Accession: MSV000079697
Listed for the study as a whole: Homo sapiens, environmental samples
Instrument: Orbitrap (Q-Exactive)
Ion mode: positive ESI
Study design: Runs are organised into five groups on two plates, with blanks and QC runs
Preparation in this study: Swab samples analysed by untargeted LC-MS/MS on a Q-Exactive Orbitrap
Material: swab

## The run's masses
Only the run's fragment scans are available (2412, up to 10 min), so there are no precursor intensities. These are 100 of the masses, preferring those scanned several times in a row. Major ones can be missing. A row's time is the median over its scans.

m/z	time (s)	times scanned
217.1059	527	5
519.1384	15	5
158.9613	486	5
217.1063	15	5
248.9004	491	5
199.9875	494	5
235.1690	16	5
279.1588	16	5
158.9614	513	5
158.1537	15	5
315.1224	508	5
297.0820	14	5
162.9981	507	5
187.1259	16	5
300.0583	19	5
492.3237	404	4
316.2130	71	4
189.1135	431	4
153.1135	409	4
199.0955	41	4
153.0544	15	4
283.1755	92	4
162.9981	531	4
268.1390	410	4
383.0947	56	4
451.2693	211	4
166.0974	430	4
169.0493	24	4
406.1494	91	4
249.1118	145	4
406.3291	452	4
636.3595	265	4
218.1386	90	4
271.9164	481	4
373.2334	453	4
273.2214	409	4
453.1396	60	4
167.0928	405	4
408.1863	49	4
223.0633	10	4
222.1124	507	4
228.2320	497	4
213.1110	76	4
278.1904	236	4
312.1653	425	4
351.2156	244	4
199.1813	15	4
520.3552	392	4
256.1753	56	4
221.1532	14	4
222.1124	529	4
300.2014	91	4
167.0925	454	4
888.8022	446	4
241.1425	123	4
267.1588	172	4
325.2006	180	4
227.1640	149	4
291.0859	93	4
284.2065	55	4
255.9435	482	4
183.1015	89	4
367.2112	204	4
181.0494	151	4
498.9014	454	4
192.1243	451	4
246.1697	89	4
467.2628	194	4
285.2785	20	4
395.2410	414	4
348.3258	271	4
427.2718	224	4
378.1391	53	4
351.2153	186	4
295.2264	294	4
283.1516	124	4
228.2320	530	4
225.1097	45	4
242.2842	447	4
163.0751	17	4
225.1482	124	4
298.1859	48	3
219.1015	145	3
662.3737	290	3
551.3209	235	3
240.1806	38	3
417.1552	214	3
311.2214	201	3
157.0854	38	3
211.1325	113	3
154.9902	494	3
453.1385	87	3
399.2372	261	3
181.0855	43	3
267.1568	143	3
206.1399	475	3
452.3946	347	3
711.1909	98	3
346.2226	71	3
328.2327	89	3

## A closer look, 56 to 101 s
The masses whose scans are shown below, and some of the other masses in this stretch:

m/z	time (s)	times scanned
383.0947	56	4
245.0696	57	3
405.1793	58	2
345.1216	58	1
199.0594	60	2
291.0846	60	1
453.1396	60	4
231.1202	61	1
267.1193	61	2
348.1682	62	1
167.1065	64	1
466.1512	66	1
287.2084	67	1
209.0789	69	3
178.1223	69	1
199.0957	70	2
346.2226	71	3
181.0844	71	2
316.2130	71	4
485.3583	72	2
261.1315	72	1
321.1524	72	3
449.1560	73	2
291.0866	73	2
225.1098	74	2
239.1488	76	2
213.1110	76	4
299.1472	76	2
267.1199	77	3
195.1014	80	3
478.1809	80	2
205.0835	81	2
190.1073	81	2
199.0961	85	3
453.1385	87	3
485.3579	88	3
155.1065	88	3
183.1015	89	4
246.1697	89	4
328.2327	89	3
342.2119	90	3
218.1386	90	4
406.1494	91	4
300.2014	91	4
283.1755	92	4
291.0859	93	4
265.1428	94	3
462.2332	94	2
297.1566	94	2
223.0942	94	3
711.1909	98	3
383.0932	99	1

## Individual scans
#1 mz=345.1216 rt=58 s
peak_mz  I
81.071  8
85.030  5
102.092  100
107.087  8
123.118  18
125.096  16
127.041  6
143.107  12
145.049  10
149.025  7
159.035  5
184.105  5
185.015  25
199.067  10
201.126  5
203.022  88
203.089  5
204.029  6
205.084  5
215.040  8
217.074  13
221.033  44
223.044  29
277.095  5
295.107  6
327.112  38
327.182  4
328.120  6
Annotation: Probably not a sample metabolite as such: calcium adduct ion, CaC11H28NO6Cl+. Confidence 0.50.

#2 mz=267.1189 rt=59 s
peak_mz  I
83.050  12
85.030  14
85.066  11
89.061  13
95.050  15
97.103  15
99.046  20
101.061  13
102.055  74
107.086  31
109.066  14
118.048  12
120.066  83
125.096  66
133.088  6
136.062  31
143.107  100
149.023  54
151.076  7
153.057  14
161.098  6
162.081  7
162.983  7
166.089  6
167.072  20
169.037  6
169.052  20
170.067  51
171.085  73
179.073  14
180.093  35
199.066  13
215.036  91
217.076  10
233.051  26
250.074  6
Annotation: Fragments with one fitting formula: 143.107 C8H15O2+, 136.062 C5H6N5+, 120.066 C4H10NO3+, 107.086 C8H11+, 102.055 C4H8NO2+. No formula scored well. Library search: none.

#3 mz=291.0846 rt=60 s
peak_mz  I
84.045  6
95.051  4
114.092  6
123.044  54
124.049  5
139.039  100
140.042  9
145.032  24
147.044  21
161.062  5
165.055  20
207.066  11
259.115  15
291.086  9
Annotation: [M+H]+ of C15H14O6; best candidate, uncertain: epicatechin, Oc1cc(O)c2c(c1)OC(c1ccc(O)c(O)c1)C(O)C2. A better scan would help confirm this. Confidence 0.54.
Assigned peaks: 123.044: C7H7O2+ | 139.039: C7H7O3+ | 147.044: C9H7O2+ | 165.055: C9H9O3+ | 207.066: C11H11O4+ loss of C4H4O2 | 291.086: C15H15O6+ (precursor)
Chance of each structure for C15H14O6 [M+H]+: epicatechin, Oc1cc(O)c2c(c1)OC(c1ccc(O)c(O)c1)C(O)C2: 54% | Oc1cc(O)c(CC2OC2c2ccc(O)c(O)c2)c(O)c1: 3% | 2-(2,3-dihydroxyphenyl)-3,4-dihydro-2H-chromene-3,5,7-triol, Oc1cc(O)c2c(c1)OC(c1cccc(O)c1O)C(O)C2: 3% | not listed: 40%

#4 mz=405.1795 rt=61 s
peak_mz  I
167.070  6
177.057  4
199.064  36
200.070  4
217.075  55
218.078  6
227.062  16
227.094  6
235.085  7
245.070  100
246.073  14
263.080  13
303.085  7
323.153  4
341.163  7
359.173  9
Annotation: Ranked ion formulas (unconfirmed): C16H29N4O6S+ 0.18. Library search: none.

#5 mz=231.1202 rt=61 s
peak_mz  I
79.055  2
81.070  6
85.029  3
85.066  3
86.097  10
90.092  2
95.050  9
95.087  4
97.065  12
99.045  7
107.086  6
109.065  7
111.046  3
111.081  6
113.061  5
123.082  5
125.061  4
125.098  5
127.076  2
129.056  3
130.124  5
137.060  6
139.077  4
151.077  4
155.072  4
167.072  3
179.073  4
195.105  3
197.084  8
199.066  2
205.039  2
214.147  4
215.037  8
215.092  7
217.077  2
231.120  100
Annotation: Fragments with one fitting formula: 107.086 C8H11+, 81.070 C6H9+. No formula scored well. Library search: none.

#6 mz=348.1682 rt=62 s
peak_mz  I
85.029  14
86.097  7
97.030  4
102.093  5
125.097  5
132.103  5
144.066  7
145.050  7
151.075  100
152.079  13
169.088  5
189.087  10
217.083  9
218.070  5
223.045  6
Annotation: Fragments with one fitting formula: 144.066 C6H10NO3+, 86.097 C5H12N+, 85.029 C4H5O2+. No formula scored well. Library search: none.

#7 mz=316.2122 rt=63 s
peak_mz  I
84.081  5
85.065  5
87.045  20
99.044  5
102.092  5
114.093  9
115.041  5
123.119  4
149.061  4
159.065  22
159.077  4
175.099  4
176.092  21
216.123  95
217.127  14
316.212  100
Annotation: [M+H]+ of C16H29NO5; best candidate, uncertain: COC(=O)CCC(=O)OCCN1C(C)(C)CC(O)CC1(C)C. Confidence 0.62.
Assigned peaks: 84.081: C5H10N+ | 85.065: C5H9O+ | 87.045: C4H7O2+ | 99.044: C5H7O2+ | 102.092: C5H12NO+ | 159.065: C7H11O4+ | 176.092: C7H14NO4+ | 216.123: C10H18NO4+ | 316.212: C16H30NO5+ (precursor)
Chance of each structure for C16H29NO5 [M+H]+: COC(=O)CCC(=O)OCCN1C(C)(C)CC(O)CC1(C)C: 62% | C=C(CC(=O)OC)OOCCN1C(C)(C)CC(O)CC1(C)C: 6% | COC(=O)CCC(=O)OCCN1C(C)(C)CCC(O)C1(C)C: 3% | not listed: 29%

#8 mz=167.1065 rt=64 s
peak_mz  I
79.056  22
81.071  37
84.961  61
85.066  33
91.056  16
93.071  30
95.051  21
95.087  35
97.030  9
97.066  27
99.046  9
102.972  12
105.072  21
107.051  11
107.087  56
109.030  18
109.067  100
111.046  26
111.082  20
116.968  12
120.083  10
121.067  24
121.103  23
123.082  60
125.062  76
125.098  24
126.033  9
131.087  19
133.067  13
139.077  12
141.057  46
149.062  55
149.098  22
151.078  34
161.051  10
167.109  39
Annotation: The ion is C10H15O2+. A better scan would help confirm this. Some main peaks are unassigned, so the spectrum may be mixed.

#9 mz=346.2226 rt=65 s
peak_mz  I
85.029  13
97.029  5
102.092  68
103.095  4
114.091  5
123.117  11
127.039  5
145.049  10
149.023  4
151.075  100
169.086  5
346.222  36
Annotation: Likely formula C17H31NO6 ([M+H]+, ion C17H32NO6+). A better scan would help confirm this. Confidence 0.84.
Assigned peaks: 85.029: C4H5O2+ | 97.029: C5H5O2+ | 102.092: C5H12NO+ | 114.091: C6H12NO+ | 123.117: C9H15+ | 127.039: C6H7O3+ | 145.049: C6H9O4+ | 149.023: C8H5O3+ | 151.075: C9H11O2+ | 169.086: C9H13O3+ | 346.222: C17H32NO6+ (precursor)
Chance of each structure for C17H31NO6 [M+H]+: CC1(C)CC(OC(=O)CCC(=O)OCCO)CC(C)(C)N1CCO (in silico): 13% | CC1(C)CC(OCCOC(=O)CCC(=O)O)CC(C)(C)N1CCO (in silico): 4% | not listed: 83%

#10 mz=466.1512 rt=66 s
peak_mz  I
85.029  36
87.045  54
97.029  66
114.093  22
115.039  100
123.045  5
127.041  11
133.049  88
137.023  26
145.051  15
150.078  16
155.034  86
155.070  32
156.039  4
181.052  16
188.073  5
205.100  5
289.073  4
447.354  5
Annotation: Fragments with one fitting formula: 145.051 C7H5N4+, 115.039 C5H7O3+, 97.029 C5H5O2+, 87.045 C4H7O2+, 85.029 C4H5O2+. No formula scored well. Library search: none.

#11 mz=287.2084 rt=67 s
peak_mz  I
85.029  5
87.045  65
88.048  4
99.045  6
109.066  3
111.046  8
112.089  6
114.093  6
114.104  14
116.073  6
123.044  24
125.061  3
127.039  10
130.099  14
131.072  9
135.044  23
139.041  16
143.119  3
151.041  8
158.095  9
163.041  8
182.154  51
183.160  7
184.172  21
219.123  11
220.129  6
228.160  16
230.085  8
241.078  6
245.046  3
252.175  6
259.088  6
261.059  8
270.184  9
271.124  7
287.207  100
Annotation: Fragments with one fitting formula: 87.045 C4H7O2+. No formula scored well. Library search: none.

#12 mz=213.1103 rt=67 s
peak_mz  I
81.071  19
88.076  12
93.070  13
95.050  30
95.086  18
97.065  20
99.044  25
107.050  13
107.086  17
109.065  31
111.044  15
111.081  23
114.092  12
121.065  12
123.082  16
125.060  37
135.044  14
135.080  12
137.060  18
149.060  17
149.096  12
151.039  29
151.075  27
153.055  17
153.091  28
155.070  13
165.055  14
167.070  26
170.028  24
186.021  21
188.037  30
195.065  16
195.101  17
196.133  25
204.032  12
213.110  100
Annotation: Best ion formula, uncertain: C9H18NaO4+. The call may need more than this one scan.

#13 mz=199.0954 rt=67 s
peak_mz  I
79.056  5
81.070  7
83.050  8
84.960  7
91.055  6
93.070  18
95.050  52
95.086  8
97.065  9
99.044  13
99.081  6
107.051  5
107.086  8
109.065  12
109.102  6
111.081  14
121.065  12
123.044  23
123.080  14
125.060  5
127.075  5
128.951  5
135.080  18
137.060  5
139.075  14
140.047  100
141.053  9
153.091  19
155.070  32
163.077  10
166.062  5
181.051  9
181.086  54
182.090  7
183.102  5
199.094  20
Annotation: Best ion formula, uncertain: C10H15O4+. A better scan would help confirm this. Confidence 0.86.
Assigned peaks: 81.070: C6H9+ | 83.050: C5H7O+ | 91.055: C7H7+ | 93.070: C7H9+ | 95.050: C6H7O+ | 95.086: C7H11+ | 97.065: C6H9O+ | 99.044: C5H7O2+ | 99.081: C6H11O+ | 107.086: C8H11+ loss of C2H4O4 | 109.065: C7H9O+ loss of C3H6O3 | 109.102: C8H13+ loss of C2H2O4 | 111.081: C7H11O+ loss of C3H4O3 | 121.065: C8H9O+ loss of C2H6O3 | 123.044: C7H7O2+ loss of C3H8O2 | 125.060: C7H9O2+ loss of C3H6O2 | 127.075: C7H11O2+ loss of C3H4O2 | 137.060: C8H9O2+ loss of C2H6O2 | 139.075: C8H11O2+ loss of C2H4O2 | 140.047: C7H8O3+• | 153.091: C9H13O2+ loss of CH2O2 | 155.070: C8H11O3+ loss of C2H4O | 181.086: C10H13O3+ loss of H2O | 199.094: C10H15O4+ (precursor)

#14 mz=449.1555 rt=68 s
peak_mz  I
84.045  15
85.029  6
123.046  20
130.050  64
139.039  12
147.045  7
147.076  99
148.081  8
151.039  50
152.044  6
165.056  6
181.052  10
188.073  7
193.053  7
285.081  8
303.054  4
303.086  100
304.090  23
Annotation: Likely formula C21H24N2O9 ([M+H]+, ion C21H25N2O9+). Confidence 0.88.
Assigned peaks: 84.045: C4H6NO+ | 130.050: C5H8NO3+ | 139.039: C7H7O3+ | 147.076: C5H11N2O3+ | 151.039: C8H7O3+ | 303.086: C16H15O6+
Chance of each structure for C21H24N2O9 [M+H]+: NC(=O)CCC(NCc1c(O)cc(O)c2c1OC(c1ccc(O)c(O)c1)C(O)C2)C(=O)O (in silico): 15% | not listed: 85%

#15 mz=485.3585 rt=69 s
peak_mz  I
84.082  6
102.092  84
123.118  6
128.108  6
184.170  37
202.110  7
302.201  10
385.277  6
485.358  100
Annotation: [M+H]+ of C26H48N2O6; a weak lead is CC1(C)CC(OC(=O)CCC(=O)OC2CC(C)(C)N(CCO)C(C)(C)C2)CC(C)(C)N1CCO or something close to it. Confidence 0.52.
Assigned peaks: 102.092: C5H12NO+ | 184.170: C11H22NO+ | 485.358: C26H49N2O6+ (precursor)
Chance of each structure for C26H48N2O6 [M+H]+: CC1(C)CC(OC(=O)CCC(=O)OC2CC(C)(C)N(CCO)C(C)(C)C2)CC(C)(C)N1CCO: 39% | CCON1C(C)(C)CC(OC(=O)CCC(=O)OC2CC(C)(C)N(OCC)C(C)(C)C2)CC1(C)C: 6% | not listed: 55%

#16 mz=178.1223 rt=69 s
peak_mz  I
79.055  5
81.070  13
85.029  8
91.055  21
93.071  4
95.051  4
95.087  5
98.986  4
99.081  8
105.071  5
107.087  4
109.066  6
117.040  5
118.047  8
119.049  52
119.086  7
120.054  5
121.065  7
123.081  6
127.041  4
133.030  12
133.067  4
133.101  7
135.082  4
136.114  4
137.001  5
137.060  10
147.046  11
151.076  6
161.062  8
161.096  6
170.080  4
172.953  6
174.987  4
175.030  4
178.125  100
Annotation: Mass differences fit NH3 to 161.096, CH3NO to 133.101, C3H9N to 119.049. Ranked ion formulas (unconfirmed): C11H16NO+ 0.59. If right, neutral C11H15NO, [M+H]+. Under C11H16NO+: peaks explained: 161.096 C11H13O+, 133.101 C10H13+, 121.065 C8H9O+, 119.086 C9H11+, 119.049 C8H7O+, 99.081 C6H11O+, 91.055 C7H7+, 81.070 C6H9+, 79.055 C6H7+. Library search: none.

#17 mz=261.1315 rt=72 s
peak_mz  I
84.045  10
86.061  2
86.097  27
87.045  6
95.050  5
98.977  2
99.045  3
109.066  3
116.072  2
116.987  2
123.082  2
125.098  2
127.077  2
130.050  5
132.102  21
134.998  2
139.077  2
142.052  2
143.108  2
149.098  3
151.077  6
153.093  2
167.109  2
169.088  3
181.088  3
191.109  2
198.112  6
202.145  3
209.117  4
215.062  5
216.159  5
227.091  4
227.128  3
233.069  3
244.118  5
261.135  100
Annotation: Fragments with one fitting formula: 132.102 C6H14NO2+, 95.050 C6H7O+, 86.097 C5H12N+, 84.045 C4H6NO+. No formula scored well. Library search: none.

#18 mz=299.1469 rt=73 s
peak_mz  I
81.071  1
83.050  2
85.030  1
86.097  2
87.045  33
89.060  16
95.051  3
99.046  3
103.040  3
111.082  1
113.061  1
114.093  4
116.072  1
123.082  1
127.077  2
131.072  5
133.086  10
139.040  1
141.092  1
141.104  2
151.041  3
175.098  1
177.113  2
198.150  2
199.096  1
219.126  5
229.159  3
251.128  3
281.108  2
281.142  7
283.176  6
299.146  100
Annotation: Likely formula C13H24O6 ([M+Na]+, ion C13H24NaO6+). A better scan would help confirm this. Confidence 0.87.
Assigned peaks: 87.045: C4H7O2+ | 89.060: C4H9O2+ | 133.086: C6H13O3+ | 139.040: C7H7O3+ | 177.113: C8H17O4+ | 199.096: C10H15O4+ | 299.146: C13H24NaO6+ (precursor)

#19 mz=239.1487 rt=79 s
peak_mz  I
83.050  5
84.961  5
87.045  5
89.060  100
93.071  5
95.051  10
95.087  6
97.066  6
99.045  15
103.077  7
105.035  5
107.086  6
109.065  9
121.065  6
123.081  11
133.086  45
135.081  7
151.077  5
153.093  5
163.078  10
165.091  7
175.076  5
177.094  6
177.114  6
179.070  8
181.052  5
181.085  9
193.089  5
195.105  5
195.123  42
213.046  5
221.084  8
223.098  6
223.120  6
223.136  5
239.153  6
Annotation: [M+H]+ of C10H22O6; a weak lead is pentaethylene glycol, OCCOCCOCCOCCOCCO or something close to it. Confidence 0.58.
Assigned peaks: 89.060: C4H9O2+ | 99.045: C5H7O2+ | 107.086: C8H11+ | 109.065: C7H9O+ | 121.065: C8H9O+ | 133.086: C6H13O3+ | 195.123: C8H19O5+ loss of C2H4O
Chance of each structure for C10H22O6 [M+H]+: pentaethylene glycol, OCCOCCOCCOCCOCCO: 43% | not listed: 57%

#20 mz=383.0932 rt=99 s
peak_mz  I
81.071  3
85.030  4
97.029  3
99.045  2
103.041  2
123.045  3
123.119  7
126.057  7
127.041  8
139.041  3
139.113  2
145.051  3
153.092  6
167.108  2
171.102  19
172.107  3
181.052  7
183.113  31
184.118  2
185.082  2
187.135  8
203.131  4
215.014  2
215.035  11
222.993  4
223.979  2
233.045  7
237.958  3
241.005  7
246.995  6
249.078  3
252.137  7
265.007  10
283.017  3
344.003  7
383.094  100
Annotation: Best ion formula, uncertain: C15H20NaO10+. A better scan would help confirm this.

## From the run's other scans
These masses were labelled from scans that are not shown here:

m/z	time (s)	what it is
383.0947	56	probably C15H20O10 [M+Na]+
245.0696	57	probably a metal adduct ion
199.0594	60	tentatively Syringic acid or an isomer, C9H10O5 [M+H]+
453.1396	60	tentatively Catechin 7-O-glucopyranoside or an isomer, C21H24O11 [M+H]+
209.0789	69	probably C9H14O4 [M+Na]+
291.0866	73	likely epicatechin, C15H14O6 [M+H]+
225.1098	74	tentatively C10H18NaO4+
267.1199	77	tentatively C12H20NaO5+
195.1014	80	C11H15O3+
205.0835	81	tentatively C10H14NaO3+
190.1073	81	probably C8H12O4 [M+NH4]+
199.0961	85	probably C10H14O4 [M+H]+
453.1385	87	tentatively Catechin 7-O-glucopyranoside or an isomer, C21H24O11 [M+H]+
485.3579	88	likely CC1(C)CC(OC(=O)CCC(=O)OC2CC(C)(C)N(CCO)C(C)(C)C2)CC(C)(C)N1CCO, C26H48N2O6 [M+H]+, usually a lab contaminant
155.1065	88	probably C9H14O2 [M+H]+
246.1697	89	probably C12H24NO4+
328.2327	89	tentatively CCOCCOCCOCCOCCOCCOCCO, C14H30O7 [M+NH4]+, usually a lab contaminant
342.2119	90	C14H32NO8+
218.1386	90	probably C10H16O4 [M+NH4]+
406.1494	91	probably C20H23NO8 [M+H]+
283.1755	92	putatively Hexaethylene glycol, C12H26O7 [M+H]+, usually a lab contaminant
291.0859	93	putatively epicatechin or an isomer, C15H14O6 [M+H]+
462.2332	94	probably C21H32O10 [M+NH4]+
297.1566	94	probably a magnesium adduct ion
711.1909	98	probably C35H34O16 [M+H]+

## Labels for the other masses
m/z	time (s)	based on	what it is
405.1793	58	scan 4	unknown
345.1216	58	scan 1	probably a calcium adduct ion
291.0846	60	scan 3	tentatively epicatechin, C15H14O6 [M+H]+
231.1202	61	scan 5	unknown
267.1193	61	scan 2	unknown
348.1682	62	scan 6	unknown
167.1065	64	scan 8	probably C10H15O2+ (the spectrum may be mixed)
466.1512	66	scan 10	unknown
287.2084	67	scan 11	unknown
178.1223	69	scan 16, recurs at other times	unknown (perhaps background, or a peak's tail)
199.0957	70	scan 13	tentatively C10H15O4+
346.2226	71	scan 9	probably C17H31NO6 [M+H]+
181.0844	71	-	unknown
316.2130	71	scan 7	tentatively COC(=O)CCC(=O)OCCN1C(C)(C)CC(O)CC1(C)C, C16H29NO5 [M+H]+, usually a lab contaminant
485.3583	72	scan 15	tentatively CC1(C)CC(OC(=O)CCC(=O)OC2CC(C)(C)N(CCO)C(C)(C)C2)CC(C)(C)N1CCO or an isomer, C26H48N2O6 [M+H]+, usually a lab contaminant
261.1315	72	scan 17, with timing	probably [M+Na]+ of the molecule that gives 239.1488 (tentatively pentaethylene glycol or an isomer), usually a lab contaminant
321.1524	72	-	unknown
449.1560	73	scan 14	probably C21H24N2O9 [M+H]+
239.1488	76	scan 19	tentatively pentaethylene glycol or an isomer, C10H22O6 [M+H]+, usually a lab contaminant
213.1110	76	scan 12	tentatively C9H18NaO4+
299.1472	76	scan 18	probably C13H24O6 [M+Na]+
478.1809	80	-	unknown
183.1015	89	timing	probably [M+H-H2O]+ of the molecule that gives 218.1386 (C10H16O4)
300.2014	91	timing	probably [M+NH4]+ of the molecule that gives 283.1755 (putatively Hexaethylene glycol), usually a lab contaminant
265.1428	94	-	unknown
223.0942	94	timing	probably [M+Na]+ of the molecule that gives 218.1386 (C10H16O4)
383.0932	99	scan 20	tentatively C15H20NaO10+

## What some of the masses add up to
- At 76 s, 2 masses probably come from one molecule, tentatively pentaethylene glycol or an isomer (C10H22O6), usually a lab contaminant: 239.1488 [M+H]+ and 261.1315 [M+Na]+.
- At 90 s, 3 masses probably come from one molecule, C10H16O4: 218.1386 [M+NH4]+, 223.0942 [M+Na]+ and 183.1015 [M+H-H2O]+.
- At 92 s, 2 masses probably come from one molecule, putatively Hexaethylene glycol (C12H26O7), usually a lab contaminant: 283.1755 [M+H]+ and 300.2014 [M+NH4]+.